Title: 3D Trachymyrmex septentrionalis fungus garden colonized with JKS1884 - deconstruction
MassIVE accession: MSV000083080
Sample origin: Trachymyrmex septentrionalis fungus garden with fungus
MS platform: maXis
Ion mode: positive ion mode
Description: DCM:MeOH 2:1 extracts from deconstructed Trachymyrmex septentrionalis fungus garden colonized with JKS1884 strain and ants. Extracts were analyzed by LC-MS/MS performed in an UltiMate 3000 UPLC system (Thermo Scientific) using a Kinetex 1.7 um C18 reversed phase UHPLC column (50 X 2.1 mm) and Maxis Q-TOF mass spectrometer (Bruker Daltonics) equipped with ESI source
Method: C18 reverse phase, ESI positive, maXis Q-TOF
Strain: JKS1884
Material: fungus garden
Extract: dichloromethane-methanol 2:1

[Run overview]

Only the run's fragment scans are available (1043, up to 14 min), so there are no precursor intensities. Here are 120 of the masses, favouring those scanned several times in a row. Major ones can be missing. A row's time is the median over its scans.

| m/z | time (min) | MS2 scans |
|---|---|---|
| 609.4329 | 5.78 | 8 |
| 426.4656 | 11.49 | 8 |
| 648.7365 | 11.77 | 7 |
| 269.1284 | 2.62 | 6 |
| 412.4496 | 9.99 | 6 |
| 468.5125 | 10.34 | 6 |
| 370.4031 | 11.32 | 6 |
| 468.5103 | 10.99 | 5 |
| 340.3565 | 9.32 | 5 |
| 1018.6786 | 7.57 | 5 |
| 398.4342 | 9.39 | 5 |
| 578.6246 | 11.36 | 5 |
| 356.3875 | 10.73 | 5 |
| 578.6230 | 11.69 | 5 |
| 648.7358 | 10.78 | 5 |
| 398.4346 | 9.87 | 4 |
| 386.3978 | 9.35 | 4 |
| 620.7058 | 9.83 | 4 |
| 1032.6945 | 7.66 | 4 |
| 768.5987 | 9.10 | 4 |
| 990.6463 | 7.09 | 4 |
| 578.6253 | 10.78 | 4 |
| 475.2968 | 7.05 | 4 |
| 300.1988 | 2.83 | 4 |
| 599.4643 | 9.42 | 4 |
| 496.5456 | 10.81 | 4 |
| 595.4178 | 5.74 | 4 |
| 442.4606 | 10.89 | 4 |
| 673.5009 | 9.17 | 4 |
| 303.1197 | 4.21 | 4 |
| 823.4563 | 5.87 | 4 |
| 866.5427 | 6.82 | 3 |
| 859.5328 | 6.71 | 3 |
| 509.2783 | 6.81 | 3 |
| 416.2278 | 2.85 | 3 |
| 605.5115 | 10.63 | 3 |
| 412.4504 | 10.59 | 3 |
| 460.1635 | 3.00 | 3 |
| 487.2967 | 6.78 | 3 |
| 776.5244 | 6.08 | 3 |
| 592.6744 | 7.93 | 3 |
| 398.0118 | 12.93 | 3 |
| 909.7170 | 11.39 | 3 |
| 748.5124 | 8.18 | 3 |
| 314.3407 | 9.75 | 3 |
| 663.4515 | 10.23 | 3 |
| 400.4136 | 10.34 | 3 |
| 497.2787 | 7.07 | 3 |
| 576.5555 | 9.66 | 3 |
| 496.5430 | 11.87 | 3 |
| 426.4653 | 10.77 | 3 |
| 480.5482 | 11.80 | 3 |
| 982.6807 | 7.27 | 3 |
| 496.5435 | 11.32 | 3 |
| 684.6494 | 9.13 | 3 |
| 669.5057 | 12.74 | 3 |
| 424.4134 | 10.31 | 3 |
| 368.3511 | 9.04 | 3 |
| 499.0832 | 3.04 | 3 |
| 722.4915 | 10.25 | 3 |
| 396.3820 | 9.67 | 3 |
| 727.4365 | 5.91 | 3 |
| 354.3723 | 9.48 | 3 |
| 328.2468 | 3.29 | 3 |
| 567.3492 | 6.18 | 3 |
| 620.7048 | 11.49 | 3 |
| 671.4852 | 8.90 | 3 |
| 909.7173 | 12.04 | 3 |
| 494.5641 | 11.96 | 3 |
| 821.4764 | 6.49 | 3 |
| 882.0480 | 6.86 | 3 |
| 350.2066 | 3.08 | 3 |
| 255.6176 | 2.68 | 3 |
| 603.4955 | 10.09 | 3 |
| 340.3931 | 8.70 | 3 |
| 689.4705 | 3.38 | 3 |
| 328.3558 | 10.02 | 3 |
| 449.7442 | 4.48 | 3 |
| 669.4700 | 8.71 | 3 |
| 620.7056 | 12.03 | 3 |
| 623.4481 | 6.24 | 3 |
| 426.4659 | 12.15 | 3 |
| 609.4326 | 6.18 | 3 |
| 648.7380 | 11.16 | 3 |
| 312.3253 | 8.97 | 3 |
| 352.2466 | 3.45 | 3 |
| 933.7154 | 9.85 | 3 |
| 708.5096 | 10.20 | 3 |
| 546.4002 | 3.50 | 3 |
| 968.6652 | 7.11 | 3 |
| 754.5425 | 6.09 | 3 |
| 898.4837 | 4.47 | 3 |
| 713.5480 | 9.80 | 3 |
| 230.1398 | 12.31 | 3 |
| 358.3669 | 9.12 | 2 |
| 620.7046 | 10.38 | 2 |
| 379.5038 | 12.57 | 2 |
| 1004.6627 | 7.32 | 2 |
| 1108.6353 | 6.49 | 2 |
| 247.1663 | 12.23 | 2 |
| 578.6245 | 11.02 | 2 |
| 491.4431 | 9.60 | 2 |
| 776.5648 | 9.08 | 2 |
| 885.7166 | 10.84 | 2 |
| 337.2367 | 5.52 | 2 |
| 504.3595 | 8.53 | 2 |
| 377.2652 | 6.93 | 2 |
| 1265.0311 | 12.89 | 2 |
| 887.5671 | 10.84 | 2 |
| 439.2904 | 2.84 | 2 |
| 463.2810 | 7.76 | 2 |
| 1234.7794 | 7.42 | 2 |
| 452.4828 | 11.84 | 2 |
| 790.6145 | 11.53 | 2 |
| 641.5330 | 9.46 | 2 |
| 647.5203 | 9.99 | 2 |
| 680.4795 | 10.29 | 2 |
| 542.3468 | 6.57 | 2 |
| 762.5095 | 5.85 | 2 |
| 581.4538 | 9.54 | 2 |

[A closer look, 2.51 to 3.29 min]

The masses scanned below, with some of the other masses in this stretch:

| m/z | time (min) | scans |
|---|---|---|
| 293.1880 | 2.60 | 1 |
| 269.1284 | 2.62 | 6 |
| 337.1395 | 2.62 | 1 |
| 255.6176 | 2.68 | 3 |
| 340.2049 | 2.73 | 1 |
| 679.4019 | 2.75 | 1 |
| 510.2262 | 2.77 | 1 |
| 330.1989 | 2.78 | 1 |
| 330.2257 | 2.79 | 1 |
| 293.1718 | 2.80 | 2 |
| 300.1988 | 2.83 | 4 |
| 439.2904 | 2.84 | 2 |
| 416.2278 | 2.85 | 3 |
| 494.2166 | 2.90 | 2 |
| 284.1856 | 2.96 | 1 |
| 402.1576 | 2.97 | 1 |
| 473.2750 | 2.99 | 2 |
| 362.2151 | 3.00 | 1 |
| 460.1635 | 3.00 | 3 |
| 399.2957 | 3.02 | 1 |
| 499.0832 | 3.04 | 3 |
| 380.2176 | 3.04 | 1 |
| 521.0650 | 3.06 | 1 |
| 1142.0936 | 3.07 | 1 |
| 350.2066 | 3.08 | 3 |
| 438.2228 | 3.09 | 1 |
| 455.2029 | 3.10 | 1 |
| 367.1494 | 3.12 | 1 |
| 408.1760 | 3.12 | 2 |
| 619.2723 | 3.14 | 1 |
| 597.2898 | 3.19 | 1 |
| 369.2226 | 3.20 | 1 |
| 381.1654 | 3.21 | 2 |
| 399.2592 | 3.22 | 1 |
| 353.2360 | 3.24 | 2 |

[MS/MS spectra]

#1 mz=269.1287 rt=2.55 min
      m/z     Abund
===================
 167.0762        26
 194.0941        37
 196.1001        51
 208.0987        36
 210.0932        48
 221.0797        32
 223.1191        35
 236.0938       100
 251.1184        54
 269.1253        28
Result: Best ion formula, uncertain: C16H17N2O2+. A better scan would help confirm this.

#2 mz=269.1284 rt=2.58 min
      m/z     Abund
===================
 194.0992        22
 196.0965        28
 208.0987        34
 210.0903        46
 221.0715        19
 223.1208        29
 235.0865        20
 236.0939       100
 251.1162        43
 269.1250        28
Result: Ion formula C16H17N2O2+; adduct and structure open. A better scan would help confirm this.

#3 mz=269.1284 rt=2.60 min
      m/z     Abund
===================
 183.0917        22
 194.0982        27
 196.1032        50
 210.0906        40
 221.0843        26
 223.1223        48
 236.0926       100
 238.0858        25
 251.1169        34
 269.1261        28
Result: Ion formula C16H17N2O2+; adduct and structure open. A better scan would help confirm this.

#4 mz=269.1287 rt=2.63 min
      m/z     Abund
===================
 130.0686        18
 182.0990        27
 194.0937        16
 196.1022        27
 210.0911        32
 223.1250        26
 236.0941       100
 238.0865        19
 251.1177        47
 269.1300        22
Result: Best ion formula, uncertain: C16H17N2O2+. A better scan would help confirm this.

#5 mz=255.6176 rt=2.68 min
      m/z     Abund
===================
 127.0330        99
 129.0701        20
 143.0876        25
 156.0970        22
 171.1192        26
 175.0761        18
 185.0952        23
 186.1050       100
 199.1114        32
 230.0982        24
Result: No confident match or formula.

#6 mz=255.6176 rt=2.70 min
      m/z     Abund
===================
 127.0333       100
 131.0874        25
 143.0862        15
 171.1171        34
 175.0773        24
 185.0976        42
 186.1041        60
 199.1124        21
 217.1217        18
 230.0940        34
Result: Not annotated.

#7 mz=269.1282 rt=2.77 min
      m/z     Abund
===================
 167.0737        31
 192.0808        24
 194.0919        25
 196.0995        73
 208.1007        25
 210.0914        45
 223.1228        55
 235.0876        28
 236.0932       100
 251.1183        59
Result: C16H17N2O2+; most likely C16H16N2O2 as [M+H]+. No structure assigned.
Possible structures for C16H16N2O2 [M+H]+ (probability):
  Rugulovasine B, CNC1Cc2c[nH]c3cccc(c23)C12C=C(C)C(=O)O2, p=29%
  CC1=CC2(O)c3cccc4[nH]cc(c34)CC2N(C)C1=O, p=8%
  other, p=63%
Annotated peaks:
  251.1183 C16H15N2O+
  235.0876 C15H11N2O+
  223.1228 C15H15N2+
  210.0914 C14H12NO+
  208.1007 C14H12N2+•
  196.0995 C13H12N2+•
  192.0808 C14H10N+
  167.0737 C12H9N+•

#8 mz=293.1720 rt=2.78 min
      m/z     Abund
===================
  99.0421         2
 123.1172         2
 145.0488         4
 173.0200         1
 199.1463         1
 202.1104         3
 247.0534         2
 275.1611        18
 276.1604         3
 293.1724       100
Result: C15H26NaO4+; most likely C15H26O4 as [M+Na]+. No structure assigned.
Annotated peaks:
  293.1724 C15H26NaO4+ (precursor)
  275.1611 C15H24NaO3+
  145.0488 C6H9O4+
  123.1172 C9H15+
  99.0421 C3H8NaO2+

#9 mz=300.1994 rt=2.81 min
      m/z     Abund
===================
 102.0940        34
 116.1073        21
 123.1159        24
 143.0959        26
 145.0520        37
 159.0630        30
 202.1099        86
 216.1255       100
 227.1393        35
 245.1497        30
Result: By mass alone: 116.1073 C6H14NO+.

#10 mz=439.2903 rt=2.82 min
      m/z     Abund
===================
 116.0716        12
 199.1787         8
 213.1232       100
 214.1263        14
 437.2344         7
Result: [M+H]+ of C22H38N4O5; a weak lead is CCC(C)C(N)C(=O)NC(CC(C)C)C(=O)N1CCCC1C(=O)N1CCCC1C(=O)O or something close to it.
Possible structures for C22H38N4O5 [M+H]+ (probability):
  CCC(C)C(N)C(=O)NC(CC(C)C)C(=O)N1CCCC1C(=O)N1CCCC1C(=O)O, p=15%
  CCC(C)C(NC(=O)C(N)CC(C)C)C(=O)N1CCCC1C(=O)N1CCCC1C(=O)O (in silico), p=6%
  CC(C)CC(N)C(=O)NC(CC(C)C)C(=O)N1CCCC1C(=O)N1CCCC1C(=O)O (in silico), p=5%
  CCC(C)C(N)C(=O)NC(C(=O)N1CCCC1C(=O)N1CCCC1C(=O)O)C(C)CC (in silico), p=4%
  other, p=70%
Annotated peaks:
  213.1232 C10H17N2O3+
  116.0716 C5H10NO2+

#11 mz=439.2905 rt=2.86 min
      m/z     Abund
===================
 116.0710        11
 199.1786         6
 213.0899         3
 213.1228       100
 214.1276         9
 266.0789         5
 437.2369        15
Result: [M+H]+ of C22H38N4O5; a weak lead is CCC(C)C(N)C(=O)NC(CC(C)C)C(=O)N1CCCC1C(=O)N1CCCC1C(=O)O or something close to it. Likely class: Polypeptides.
Possible structures for C22H38N4O5 [M+H]+ (probability):
  CCC(C)C(N)C(=O)NC(CC(C)C)C(=O)N1CCCC1C(=O)N1CCCC1C(=O)O, p=15%
  CCC(C)C(NC(=O)C(N)CC(C)C)C(=O)N1CCCC1C(=O)N1CCCC1C(=O)O (in silico), p=6%
  CC(C)CC(N)C(=O)NC(CC(C)C)C(=O)N1CCCC1C(=O)N1CCCC1C(=O)O (in silico), p=5%
  CCC(C)C(N)C(=O)NC(C(=O)N1CCCC1C(=O)N1CCCC1C(=O)O)C(C)CC (in silico), p=4%
  other, p=70%
Annotated peaks:
  213.1228 C10H17N2O3+
  116.0710 C5H10NO2+

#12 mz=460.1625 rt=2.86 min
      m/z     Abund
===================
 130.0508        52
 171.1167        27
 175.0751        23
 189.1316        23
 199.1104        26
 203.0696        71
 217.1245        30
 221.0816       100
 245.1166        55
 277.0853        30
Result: Best ion formula, uncertain: C20H30NO9S+.
Annotated peaks:
  277.0853 C18H13O3+
  245.1166 C15H17O3+
  221.0816 C12H13O4+
  203.0696 C12H11O3+
  189.1316 C10H21OS+
  175.0751 C11H11O2+
  171.1167 C13H15+
  130.0508 C5H8NO3+

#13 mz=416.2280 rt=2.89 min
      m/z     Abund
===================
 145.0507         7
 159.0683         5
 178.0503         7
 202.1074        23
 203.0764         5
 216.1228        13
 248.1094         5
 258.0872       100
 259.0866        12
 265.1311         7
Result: Best ion formula, uncertain: C21H30N5O4+.
Annotated peaks:
  258.0872 C13H12N3O3+
  216.1228 C10H18NO4+
  202.1074 C9H16NO4+
  178.0503 C9H8NO3+

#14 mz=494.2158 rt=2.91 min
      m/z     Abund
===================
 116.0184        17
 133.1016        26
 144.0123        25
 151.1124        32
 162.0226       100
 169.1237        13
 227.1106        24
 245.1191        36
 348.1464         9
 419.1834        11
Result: C20H36N3O9S+; most likely C20H35N3O9S as [M+H]+. No structure assigned. Likely class: Carboxylic acids and derivatives.
Possible structures for C20H35N3O9S [M+H]+ (probability):
  NC(CCC(=O)NC(CSC(CCCCCCCO)CC(=O)O)C(=O)NCC(=O)O)C(=O)O (in silico), p=18%
  other, p=82%
Annotated peaks:
  419.1834 C18H31N2O7S+
  227.1106 C12H19O2S+
  162.0226 C5H8NO3S+
  151.1124 C10H15O+
  144.0123 C5H6NO2S+
  133.1016 C10H13+

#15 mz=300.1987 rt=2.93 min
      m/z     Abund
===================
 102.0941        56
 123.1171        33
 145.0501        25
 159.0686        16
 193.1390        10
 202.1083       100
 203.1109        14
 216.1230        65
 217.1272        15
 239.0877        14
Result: Reads as magnesium adduct ion (MgC12H31NO4Na+).

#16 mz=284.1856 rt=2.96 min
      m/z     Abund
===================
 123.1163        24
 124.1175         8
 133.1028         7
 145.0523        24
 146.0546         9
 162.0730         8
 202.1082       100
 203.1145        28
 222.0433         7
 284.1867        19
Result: Best ion formula, uncertain: C15H26NO4+.
Annotated peaks:
  284.1867 C15H26NO4+ (precursor)
  202.1082 C9H16NO4+
  145.0523 C9H7NO+•
  123.1163 C9H15+

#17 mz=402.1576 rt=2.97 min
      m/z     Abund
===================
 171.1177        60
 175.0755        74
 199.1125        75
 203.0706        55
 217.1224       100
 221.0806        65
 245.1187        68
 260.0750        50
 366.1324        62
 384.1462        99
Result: C18H28NO7S+; most likely C18H27NO7S as [M+H]+. No structure assigned.
Annotated peaks:
  384.1462 C18H26NO6S+
  245.1187 C15H17O3+
  221.0806 C12H13O4+
  217.1224 C14H17O2+
  203.0706 C12H11O3+
  199.1125 C14H15O+
  175.0755 C11H11O2+
  171.1177 C13H15+

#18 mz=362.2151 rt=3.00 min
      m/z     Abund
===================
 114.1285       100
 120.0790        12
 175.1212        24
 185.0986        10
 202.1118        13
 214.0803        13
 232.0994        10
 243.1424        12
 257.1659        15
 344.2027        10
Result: By mass alone: 114.1285 C7H16N+.

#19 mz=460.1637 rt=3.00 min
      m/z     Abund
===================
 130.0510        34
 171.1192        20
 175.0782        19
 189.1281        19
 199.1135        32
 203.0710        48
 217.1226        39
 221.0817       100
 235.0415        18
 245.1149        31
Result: Best ion formula, uncertain: C20H30NO9S+.
Annotated peaks:
  221.0817 C12H13O4+
  217.1226 C14H17O2+
  203.0710 C12H11O3+
  189.1281 C13H17O+
  175.0782 C8H15O2S+
  130.0510 C5H8NO3+

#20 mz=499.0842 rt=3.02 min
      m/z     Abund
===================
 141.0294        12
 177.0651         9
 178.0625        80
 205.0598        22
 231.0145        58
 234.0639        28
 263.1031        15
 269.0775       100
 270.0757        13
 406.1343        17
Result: Reads as calcium adduct ion (CaC16H24N2O12Na+).

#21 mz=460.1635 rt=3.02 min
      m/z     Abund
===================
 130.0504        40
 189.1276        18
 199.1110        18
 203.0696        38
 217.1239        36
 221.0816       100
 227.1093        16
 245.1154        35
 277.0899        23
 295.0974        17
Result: Best ion formula, uncertain: C20H30NO9S+.
Annotated peaks:
  295.0974 C18H15O4+
  277.0899 C15H17O3S+
  227.1093 C12H19O2S+
  221.0816 C12H13O4+
  217.1239 C14H17O2+
  203.0696 C12H11O3+
  199.1110 C14H15O+
  189.1276 C13H17O+
  130.0504 C5H8NO3+

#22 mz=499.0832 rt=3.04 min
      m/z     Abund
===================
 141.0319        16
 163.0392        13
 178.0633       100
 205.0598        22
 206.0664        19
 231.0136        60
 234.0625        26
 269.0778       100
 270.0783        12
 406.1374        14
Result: Reads as calcium adduct ion (CaC16H24N2O12Na+).

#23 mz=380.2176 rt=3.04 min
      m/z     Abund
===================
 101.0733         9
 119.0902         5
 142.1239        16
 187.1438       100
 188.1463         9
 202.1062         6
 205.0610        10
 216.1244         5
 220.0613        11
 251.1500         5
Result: C19H30N3O5+; most likely C19H29N3O5 as [M+H]+. No structure assigned.
Possible structures for C19H29N3O5 [M+H]+ (probability):
  Thr-Leu-Phe, CC(C)CC(NC(=O)C(N)C(C)O)C(=O)NC(Cc1ccccc1)C(=O)O, p=6%
  Thr-Ile-Phe, CCC(C)C(NC(=O)C(N)C(C)O)C(=O)NC(Cc1ccccc1)C(=O)O, p=4%
  other, p=90%
Annotated peaks:
  220.0613 C11H10NO4+
  216.1244 C10H18NO4+
  205.0610 C10H9N2O3+
  187.1438 C9H19N2O2+

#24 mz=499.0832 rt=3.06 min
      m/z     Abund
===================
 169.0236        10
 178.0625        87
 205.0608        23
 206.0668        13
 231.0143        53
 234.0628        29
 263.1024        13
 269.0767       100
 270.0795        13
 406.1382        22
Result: Reads as calcium adduct ion (CaC16H24N2O12Na+).

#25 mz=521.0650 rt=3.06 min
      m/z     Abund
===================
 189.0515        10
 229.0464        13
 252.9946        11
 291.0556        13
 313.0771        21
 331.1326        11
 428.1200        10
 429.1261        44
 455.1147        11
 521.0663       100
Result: Formula candidates: C20H22N2NaO9S2+ 0.18.

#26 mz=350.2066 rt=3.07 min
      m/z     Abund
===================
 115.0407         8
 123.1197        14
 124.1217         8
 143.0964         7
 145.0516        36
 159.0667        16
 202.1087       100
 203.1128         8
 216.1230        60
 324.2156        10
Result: Best ion formula, uncertain: C18H28N3O4+. A better scan would help confirm this.
Annotated peaks:
  216.1230 C10H18NO4+
  202.1087 C9H16NO4+
  145.0516 C9H7NO+•

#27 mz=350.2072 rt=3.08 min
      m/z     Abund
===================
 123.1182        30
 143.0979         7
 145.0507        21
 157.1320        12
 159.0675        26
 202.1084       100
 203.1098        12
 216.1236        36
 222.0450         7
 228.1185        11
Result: Best ion formula, uncertain: C18H28N3O4+. A better scan would help confirm this.
Annotated peaks:
  216.1236 C10H18NO4+
  202.1084 C9H16NO4+
  159.0675 C10H9NO+•
  145.0507 C6H9O4+

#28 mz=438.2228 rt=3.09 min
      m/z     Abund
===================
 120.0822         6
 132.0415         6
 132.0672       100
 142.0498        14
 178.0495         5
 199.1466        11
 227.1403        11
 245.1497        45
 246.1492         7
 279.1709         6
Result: C21H32N3O7+; most likely C21H31N3O7 as [M+H]+. No structure assigned.

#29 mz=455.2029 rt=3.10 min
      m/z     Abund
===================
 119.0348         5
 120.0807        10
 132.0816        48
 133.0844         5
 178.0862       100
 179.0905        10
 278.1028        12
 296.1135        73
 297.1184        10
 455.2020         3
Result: By mass alone: 132.0816 C9H10N+, 120.0807 C8H10N+.

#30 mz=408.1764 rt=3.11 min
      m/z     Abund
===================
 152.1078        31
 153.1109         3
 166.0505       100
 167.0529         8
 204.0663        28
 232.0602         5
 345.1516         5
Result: Best ion formula, uncertain: C19H26N3O7+.
Annotated peaks:
  232.0602 C12H10NO4+
  204.0663 C11H10NO3+
  166.0505 C8H8NO3+
  152.1078 C9H14NO+

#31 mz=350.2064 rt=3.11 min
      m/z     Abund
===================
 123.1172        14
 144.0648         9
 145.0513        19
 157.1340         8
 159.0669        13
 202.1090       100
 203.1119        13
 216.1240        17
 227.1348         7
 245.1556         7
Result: Best ion formula, uncertain: C18H28N3O4+. A better scan would help confirm this.

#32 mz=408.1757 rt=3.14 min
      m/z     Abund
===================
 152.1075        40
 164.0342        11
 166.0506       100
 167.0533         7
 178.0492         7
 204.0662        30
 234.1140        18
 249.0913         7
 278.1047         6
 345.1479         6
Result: Best ion formula, uncertain: C19H26N3O7+.
Annotated peaks:
  249.0913 C17H13O2+
  234.1140 C13H16NO3+
  204.0662 C11H10NO3+
  178.0492 C9H8NO3+
  166.0506 C8H8NO3+
  164.0342 C8H6NO3+
  152.1075 C9H14NO+

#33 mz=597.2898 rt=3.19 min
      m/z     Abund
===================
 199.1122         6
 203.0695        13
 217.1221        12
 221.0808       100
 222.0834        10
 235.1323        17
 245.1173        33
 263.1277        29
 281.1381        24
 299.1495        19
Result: Best ion formula, uncertain: C30H45O12+.
Annotated peaks:
  299.1495 C15H23O6+
  281.1381 C15H21O5+
  263.1277 C15H19O4+
  245.1173 C15H17O3+
  235.1323 C14H19O3+
  221.0808 C12H13O4+
  217.1221 C14H17O2+
  203.0695 C12H11O3+
  199.1122 C14H15O+

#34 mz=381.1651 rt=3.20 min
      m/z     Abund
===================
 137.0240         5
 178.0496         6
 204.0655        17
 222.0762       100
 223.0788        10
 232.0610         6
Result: C18H25N2O7+; most likely C18H24N2O7 as [M+H]+. No structure assigned. Likely class: Carboxylic acids and derivatives.
Annotated peaks:
  232.0610 C12H10NO4+
  222.0762 C11H12NO4+
  204.0655 C11H10NO3+
  178.0496 C9H8NO3+
  137.0240 C7H5O3+

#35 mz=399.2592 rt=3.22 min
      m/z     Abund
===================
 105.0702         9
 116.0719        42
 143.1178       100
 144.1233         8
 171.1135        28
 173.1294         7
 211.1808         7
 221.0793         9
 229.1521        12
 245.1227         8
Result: Best ion formula, uncertain: C19H35N4O5+.
Annotated peaks:
  211.1808 C12H23N2O+
  173.1294 C8H17N2O2+
  171.1135 C8H15N2O2+
  143.1178 C7H15N2O+
  105.0702 C8H9+

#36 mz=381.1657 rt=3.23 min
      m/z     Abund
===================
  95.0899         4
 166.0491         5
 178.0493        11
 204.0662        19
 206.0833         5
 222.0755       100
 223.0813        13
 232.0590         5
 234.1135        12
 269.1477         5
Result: C18H25N2O7+; most likely C18H24N2O7 as [M+H]+. No structure assigned.
Annotated peaks:
  234.1135 C13H16NO3+
  222.0755 C11H12NO4+
  204.0662 C11H10NO3+
  178.0493 C9H8NO3+

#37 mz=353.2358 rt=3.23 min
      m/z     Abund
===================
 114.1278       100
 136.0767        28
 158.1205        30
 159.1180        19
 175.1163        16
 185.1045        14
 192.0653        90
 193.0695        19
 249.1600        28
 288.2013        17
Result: By mass alone: 159.1180 C12H15+, 136.0767 C8H10NO+, 114.1278 C7H16N+. Possible markers: 136.0767 (tyrosine immonium).

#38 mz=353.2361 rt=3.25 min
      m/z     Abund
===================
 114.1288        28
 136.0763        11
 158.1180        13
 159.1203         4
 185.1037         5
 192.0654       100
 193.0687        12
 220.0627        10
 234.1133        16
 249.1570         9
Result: By mass alone: 136.0763 C8H10NO+, 114.1288 C7H16N+.

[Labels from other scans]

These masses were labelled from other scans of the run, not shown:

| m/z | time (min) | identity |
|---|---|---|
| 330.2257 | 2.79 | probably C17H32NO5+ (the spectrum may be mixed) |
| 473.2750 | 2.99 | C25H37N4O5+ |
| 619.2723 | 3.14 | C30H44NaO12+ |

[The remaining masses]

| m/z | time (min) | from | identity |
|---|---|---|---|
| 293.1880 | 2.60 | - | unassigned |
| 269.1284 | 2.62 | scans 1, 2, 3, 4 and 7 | probably C16H16N2O2 [M+H]+ |
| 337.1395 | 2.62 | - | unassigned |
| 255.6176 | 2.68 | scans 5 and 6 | unassigned |
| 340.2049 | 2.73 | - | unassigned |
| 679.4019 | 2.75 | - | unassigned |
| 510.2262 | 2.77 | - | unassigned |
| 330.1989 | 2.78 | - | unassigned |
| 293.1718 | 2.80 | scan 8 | probably C15H26O4 [M+Na]+ |
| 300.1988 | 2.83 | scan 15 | probably a magnesium adduct ion |
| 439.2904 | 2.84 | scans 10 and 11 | tentatively CCC(C)C(N)C(=O)NC(CC(C)C)C(=O)N1CCCC1C(=O)N1CCCC1C(=O)O or an isomer, C22H38N4O5 [M+H]+ |
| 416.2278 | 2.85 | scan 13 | tentatively C21H30N5O4+ |
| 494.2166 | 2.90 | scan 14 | probably C20H35N3O9S [M+H]+ |
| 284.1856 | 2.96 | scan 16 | tentatively C15H26NO4+ |
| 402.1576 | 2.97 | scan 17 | probably C18H27NO7S [M+H]+ |
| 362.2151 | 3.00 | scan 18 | unassigned |
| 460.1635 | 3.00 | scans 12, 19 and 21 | tentatively C20H30NO9S+ |
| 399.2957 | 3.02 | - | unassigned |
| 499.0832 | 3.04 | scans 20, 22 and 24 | probably a calcium adduct ion |
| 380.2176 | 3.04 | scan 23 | probably C19H29N3O5 [M+H]+ |
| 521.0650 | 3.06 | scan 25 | unassigned |
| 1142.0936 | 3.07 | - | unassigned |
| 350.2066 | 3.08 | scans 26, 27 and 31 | tentatively C18H28N3O4+ |
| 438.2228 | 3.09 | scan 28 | probably C21H31N3O7 [M+H]+ |
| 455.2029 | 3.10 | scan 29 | unassigned |
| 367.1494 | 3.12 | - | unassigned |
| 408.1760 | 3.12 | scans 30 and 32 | tentatively C19H26N3O7+ |
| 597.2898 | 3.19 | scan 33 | tentatively C30H45O12+ |
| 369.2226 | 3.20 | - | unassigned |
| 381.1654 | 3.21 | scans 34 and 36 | probably C18H24N2O7 [M+H]+ |
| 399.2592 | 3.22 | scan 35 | tentatively C19H35N4O5+ |
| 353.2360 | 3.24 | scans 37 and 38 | unassigned |